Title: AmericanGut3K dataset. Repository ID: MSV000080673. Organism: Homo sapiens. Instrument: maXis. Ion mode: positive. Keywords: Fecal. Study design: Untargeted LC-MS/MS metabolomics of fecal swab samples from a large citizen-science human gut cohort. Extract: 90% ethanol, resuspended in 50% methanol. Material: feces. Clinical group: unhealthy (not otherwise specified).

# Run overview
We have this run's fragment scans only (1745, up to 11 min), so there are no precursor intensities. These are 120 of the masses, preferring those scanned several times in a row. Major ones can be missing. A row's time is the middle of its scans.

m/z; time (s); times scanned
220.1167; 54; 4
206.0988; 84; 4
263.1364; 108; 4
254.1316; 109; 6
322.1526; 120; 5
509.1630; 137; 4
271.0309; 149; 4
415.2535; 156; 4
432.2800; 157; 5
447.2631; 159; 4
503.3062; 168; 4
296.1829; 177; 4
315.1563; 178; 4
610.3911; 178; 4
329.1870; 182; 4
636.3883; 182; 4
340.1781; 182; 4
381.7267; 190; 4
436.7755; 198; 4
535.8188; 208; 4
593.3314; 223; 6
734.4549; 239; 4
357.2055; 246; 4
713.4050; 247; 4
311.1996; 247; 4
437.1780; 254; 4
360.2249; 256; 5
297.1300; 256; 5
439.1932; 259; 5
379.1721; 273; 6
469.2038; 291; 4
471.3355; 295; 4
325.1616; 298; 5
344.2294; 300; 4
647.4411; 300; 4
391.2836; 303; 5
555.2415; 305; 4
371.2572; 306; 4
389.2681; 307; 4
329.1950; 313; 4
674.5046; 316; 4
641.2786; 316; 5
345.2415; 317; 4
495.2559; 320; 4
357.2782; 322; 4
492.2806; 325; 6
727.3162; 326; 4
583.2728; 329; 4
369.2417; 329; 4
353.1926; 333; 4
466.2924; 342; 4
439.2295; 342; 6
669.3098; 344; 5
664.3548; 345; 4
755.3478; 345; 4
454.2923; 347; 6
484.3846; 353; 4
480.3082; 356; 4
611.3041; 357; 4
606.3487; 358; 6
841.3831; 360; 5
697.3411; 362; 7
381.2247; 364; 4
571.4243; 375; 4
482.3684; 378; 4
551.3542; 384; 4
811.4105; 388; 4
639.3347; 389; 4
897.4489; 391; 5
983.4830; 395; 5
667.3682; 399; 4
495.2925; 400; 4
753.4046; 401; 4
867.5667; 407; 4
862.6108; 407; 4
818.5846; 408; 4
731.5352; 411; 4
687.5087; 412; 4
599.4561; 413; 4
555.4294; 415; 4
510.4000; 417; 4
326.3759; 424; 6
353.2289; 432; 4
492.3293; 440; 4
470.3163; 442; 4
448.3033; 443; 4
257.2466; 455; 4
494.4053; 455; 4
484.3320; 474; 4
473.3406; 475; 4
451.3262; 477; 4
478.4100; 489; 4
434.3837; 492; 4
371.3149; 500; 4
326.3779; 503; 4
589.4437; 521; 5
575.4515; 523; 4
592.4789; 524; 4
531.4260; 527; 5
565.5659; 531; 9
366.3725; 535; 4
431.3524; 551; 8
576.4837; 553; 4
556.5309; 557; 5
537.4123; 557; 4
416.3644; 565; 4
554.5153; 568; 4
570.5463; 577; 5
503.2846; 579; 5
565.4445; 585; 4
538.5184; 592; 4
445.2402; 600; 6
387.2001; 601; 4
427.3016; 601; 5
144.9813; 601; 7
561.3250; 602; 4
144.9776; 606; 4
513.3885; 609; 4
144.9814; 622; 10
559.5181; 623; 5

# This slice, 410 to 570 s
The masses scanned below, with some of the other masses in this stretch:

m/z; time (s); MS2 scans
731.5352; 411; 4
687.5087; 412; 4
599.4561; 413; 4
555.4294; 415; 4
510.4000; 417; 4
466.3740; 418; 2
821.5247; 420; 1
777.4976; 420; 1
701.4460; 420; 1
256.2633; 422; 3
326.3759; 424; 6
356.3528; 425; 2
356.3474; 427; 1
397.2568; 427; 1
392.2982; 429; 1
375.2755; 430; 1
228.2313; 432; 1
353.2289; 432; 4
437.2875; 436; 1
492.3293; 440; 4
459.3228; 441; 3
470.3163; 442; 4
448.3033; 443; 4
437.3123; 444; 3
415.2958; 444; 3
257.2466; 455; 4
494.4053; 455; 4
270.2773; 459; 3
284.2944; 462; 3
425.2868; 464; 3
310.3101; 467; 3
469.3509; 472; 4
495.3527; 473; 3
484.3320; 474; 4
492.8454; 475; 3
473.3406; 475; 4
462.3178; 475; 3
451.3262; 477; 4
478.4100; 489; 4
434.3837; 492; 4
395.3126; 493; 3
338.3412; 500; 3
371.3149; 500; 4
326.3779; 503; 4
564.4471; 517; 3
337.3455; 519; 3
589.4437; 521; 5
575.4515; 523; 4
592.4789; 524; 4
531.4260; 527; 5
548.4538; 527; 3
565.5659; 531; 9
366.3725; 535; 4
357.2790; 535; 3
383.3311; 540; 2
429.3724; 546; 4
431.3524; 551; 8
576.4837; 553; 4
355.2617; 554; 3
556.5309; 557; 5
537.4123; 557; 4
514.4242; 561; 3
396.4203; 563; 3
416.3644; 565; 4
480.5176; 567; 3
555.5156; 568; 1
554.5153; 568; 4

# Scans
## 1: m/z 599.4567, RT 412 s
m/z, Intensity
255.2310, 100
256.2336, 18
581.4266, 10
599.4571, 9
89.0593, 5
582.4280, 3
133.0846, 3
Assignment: Best ion formula, uncertain: C31H65O10+. The selected precursor is its M+2 isotope peak. Confidence 0.68.

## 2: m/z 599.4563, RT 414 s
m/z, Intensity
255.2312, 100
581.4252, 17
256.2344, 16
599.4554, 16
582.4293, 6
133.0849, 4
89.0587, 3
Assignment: Best ion formula, uncertain: C31H65O10+. The selected precursor is its M+2 isotope peak. Confidence 0.68.

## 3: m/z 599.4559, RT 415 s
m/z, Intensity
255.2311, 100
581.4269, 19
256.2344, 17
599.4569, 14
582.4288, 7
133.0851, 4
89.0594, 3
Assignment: Best ion formula, uncertain: C31H65O10+. The selected precursor is its M+2 isotope peak. Confidence 0.66.

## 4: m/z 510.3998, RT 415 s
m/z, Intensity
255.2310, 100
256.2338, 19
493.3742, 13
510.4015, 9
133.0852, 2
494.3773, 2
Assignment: Tentatively CCCCCCCCCCCCCC(=O)OCCOCCOCCOCCOCCOCCO or a related isomer (C26H52O8, [M+NH4]+). Confidence 0.60. Likely class: Fatty Acyls.
Fragment ions:
- 255.2310 C16H31O2+
- 493.3742 C26H53O8+ loss of NH3
- 510.4015 C26H56NO8+ (precursor)

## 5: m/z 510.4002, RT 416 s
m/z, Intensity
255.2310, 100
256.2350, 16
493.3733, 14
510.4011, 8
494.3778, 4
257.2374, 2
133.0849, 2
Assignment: Tentatively CCCCCCCCCCCCCC(=O)OCCOCCOCCOCCOCCOCCO or a related isomer (C26H52O8, [M+NH4]+). Confidence 0.60. Likely class: Fatty Acyls.
Fragment ions:
- 255.2310 C16H31O2+
- 493.3733 C26H53O8+ loss of NH3
- 510.4011 C26H56NO8+ (precursor)

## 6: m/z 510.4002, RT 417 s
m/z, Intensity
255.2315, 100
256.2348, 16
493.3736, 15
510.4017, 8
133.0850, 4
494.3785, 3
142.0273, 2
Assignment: Tentatively CCCCCCCCCCCCCC(=O)OCCOCCOCCOCCOCCOCCO or a related isomer (C26H52O8, [M+NH4]+). Confidence 0.60. Likely class: Fatty Acyls.
Fragment ions:
- 255.2315 C16H31O2+
- 493.3736 C26H53O8+ loss of NH3
- 510.4017 C26H56NO8+ (precursor)

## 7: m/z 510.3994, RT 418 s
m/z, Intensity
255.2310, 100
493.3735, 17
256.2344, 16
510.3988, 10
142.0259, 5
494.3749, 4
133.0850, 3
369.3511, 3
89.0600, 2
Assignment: Tentatively CCCCCCCCCCCCCC(=O)OCCOCCOCCOCCOCCOCCO or a related isomer (C26H52O8, [M+NH4]+). Confidence 0.60. Likely class: Fatty Acyls.
Fragment ions:
- 255.2310 C16H31O2+
- 493.3735 C26H53O8+ loss of NH3
- 510.3988 C26H56NO8+ (precursor)

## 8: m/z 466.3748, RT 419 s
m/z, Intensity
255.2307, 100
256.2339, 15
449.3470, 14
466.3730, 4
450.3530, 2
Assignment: Tentatively CCCCCCCCCCCCCC(=O)OCCOCCOCCOCCOCCO or a related isomer (C24H48O7, [M+NH4]+). Confidence 0.67. Likely class: Fatty Acyls.
Fragment ions:
- 255.2307 C16H31O2+
- 449.3470 C24H49O7+ loss of NH3
- 466.3730 C24H52NO7+ (precursor)

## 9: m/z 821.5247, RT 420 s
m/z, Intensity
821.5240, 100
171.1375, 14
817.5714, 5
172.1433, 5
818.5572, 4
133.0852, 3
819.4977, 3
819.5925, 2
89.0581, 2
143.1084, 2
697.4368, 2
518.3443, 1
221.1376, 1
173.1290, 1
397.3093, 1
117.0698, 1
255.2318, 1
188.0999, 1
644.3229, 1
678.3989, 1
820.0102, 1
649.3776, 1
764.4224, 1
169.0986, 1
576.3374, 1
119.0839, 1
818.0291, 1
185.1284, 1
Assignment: Best ion formula, uncertain: C40H78NaO15+. A better scan would help confirm this.

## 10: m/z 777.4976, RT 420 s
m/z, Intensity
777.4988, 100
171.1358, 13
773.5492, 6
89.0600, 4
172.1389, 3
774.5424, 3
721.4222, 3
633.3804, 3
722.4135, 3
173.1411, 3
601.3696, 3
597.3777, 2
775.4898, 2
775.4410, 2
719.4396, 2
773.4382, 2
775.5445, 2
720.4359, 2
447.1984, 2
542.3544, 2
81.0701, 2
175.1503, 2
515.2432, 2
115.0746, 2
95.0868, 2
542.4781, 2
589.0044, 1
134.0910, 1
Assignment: Best ion formula, uncertain: C38H74NaO14+. A better scan would help confirm this.

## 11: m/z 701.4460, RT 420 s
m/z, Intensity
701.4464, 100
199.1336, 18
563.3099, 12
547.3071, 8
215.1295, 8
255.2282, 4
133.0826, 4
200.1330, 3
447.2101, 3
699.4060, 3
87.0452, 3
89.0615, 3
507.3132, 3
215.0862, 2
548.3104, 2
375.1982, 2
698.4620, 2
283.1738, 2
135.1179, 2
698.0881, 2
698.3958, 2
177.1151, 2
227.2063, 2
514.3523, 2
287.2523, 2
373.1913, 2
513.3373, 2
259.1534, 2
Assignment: Best ion formula, uncertain: C35H66NaO12+. This ion alone may not settle the call.

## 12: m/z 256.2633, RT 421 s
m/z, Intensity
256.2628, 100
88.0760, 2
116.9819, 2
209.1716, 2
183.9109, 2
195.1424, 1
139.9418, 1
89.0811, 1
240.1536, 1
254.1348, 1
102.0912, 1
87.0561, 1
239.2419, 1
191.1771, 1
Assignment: Ion C16H34NO+, likely [M+H]+ of C16H33NO; structure open.

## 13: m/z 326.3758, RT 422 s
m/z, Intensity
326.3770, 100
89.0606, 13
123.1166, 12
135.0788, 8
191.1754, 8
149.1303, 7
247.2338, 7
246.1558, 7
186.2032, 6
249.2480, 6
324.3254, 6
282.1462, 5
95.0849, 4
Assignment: Best ion formula, uncertain: C22H48N+. A better scan would help confirm this.

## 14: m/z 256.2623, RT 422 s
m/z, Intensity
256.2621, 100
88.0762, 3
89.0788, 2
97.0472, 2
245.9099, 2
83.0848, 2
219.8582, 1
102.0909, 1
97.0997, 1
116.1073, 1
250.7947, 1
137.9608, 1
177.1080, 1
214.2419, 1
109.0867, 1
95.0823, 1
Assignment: Ion C16H34NO+, likely [M+H]+ of C16H33NO; structure open.

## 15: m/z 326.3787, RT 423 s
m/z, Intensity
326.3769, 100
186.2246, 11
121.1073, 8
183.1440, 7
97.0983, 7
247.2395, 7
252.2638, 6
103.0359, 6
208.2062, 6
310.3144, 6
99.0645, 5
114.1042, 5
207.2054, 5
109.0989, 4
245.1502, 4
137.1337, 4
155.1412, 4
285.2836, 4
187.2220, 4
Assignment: Best ion formula, uncertain: C22H48N+. A better scan would help confirm this.

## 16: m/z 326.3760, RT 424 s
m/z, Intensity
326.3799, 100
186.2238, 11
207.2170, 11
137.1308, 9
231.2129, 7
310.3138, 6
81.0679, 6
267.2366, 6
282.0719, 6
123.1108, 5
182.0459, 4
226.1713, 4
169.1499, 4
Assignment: Best ion formula, uncertain: C22H48N+. A better scan would help confirm this.

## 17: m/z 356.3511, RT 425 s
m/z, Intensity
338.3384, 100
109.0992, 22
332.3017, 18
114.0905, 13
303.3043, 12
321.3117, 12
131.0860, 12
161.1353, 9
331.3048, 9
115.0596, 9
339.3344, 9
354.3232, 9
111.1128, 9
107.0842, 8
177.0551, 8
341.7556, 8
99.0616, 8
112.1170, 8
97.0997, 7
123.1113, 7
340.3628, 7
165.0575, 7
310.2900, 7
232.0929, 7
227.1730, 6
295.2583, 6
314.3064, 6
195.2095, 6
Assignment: The ion is C22H46NO2+. A better scan would help confirm this.

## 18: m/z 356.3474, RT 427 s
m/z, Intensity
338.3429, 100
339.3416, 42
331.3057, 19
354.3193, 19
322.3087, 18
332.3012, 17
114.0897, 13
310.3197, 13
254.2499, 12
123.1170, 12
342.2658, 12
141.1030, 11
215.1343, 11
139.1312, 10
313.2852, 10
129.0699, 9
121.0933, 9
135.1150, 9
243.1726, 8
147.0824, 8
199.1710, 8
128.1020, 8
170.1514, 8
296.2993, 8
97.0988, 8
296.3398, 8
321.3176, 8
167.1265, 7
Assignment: Fragments with one fitting formula: 129.0699 C10H9+, 123.1170 C9H15+. No formula scored well. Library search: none.

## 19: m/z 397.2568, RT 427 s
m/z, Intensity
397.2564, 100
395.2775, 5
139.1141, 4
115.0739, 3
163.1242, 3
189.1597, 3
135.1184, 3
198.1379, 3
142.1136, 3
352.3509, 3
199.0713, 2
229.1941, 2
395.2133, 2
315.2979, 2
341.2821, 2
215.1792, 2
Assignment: Best ion formula, uncertain: C20H38NaO6+. This ion alone may not settle the call.

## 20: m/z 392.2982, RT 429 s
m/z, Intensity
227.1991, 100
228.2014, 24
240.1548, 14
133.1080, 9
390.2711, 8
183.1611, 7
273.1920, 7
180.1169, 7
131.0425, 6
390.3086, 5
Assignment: Tentative formulas, best first: C20H42NO6+ 0.08. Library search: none.

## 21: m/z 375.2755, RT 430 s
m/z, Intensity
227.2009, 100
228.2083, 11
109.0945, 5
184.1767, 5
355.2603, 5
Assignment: Best ion formula, uncertain: C20H39O6+. A better scan would help confirm this. Confidence 0.68.
Fragment ions:
- 227.2009 C14H27O2+

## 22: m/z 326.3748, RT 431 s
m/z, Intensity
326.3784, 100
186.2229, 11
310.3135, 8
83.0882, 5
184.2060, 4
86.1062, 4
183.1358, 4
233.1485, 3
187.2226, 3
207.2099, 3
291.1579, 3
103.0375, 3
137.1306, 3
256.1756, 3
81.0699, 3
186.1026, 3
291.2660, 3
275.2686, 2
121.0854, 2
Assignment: Fragments with one fitting formula: 121.0854 C5H13O3+, 81.0699 C6H9+. No formula scored well. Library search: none.

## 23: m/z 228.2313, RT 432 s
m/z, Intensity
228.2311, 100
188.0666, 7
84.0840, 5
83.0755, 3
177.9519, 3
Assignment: Best ion formula, uncertain: C14H30NO+. A better scan would help confirm this.

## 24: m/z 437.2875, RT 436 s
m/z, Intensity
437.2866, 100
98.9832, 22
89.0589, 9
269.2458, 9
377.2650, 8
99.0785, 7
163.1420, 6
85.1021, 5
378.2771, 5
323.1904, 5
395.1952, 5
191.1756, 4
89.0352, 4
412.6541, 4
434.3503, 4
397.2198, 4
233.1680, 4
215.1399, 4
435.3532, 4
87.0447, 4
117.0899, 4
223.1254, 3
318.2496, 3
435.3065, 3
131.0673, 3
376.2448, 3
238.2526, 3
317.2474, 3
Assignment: Best ion formula, uncertain: C25H41O6+. A better scan would help confirm this.

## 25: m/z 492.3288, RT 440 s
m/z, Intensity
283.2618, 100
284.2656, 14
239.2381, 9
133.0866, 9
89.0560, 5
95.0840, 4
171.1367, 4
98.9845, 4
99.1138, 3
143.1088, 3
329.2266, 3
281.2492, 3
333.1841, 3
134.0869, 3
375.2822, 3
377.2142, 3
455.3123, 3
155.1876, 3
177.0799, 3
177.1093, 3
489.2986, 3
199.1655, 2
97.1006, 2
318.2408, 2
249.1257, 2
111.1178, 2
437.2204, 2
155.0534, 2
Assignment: Best ion formula, uncertain: C28H46NO6+. A better scan would help confirm this. Confidence 0.73.
Fragment ions:
- 171.1367 C10H19O2+
- 283.2618 C18H35O2+

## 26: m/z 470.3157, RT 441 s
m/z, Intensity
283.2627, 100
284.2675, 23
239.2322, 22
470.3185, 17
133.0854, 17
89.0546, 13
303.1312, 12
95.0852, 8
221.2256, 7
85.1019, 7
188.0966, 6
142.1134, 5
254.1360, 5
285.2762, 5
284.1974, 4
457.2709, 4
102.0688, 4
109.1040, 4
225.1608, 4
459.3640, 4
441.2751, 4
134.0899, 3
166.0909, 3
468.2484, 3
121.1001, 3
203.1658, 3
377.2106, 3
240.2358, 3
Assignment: Fragments with one fitting formula: 95.0852 C7H11+, 85.1019 C6H13+. No formula scored well. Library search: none.

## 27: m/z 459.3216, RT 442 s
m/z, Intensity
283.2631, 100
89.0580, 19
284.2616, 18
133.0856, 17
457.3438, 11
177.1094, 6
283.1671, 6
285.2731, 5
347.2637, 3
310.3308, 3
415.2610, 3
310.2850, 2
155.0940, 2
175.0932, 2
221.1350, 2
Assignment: Best ion formula, uncertain: C27H43N2O4+. A better scan would help confirm this. Confidence 0.71.
Fragment ions:
- 283.1671 C19H23O2+
- 283.2631 C18H35O2+

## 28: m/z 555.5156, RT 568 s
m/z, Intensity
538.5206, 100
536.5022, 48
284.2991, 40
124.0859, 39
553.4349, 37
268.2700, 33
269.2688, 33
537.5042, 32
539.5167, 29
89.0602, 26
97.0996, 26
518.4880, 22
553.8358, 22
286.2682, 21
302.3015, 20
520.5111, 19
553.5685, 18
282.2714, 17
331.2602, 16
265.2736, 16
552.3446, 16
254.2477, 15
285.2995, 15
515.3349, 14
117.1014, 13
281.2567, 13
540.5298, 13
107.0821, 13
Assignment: Mass differences fit H2O to 537.5042. Fragments with one fitting formula: 124.0859 C6H10N3+, 117.1014 C5H13N2O+, 89.0602 C4H9O2+. No formula scored well. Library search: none.

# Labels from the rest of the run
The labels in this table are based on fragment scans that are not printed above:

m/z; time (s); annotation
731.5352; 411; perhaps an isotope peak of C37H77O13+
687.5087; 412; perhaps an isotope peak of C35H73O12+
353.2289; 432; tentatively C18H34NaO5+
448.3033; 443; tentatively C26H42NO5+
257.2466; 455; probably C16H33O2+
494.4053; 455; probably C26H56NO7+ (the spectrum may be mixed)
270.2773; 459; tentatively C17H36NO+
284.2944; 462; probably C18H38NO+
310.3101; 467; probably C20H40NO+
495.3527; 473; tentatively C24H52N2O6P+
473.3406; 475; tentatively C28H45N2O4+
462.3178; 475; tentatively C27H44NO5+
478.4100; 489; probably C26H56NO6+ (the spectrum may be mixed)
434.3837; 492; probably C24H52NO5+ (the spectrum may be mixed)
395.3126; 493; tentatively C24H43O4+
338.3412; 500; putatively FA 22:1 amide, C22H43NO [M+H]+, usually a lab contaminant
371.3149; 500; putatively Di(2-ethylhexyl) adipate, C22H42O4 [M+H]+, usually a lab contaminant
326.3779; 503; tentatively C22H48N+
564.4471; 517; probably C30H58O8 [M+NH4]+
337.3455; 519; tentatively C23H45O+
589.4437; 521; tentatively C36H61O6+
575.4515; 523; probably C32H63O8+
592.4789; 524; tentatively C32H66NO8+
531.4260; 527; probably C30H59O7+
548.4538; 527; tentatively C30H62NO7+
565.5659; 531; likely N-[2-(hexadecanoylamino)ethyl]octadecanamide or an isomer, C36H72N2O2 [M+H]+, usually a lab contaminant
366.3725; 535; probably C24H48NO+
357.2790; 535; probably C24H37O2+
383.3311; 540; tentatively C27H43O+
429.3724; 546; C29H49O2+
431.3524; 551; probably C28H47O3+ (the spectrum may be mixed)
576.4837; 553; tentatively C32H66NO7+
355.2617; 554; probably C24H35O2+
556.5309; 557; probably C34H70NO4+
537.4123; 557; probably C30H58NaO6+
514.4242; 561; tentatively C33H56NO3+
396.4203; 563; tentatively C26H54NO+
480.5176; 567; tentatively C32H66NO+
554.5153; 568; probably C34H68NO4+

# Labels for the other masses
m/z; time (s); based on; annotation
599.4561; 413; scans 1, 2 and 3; perhaps an isotope peak of C31H65O10+
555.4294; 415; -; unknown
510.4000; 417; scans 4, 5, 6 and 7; tentatively CCCCCCCCCCCCCC(=O)OCCOCCOCCOCCOCCOCCO or an isomer, C26H52O8 [M+NH4]+, usually a lab contaminant
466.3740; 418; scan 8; tentatively CCCCCCCCCCCCCC(=O)OCCOCCOCCOCCOCCO or an isomer, C24H48O7 [M+NH4]+, usually a lab contaminant
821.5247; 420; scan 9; tentatively C40H78NaO15+
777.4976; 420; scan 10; tentatively C38H74NaO14+
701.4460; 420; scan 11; tentatively C35H66NaO12+
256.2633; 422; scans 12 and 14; probably C16H33NO [M+H]+
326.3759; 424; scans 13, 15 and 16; tentatively C22H48N+
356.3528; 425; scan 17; probably C22H46NO2+
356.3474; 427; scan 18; unknown
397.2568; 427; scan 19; tentatively C20H38NaO6+
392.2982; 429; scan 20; unknown
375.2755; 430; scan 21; tentatively C20H39O6+
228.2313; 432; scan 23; tentatively C14H30NO+
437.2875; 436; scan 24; tentatively C25H41O6+
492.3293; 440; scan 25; tentatively C28H46NO6+
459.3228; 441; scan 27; tentatively C27H43N2O4+
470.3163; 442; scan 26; unknown
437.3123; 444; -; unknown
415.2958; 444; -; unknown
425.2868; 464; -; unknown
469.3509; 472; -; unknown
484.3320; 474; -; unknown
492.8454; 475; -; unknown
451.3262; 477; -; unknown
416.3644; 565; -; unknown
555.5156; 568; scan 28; unknown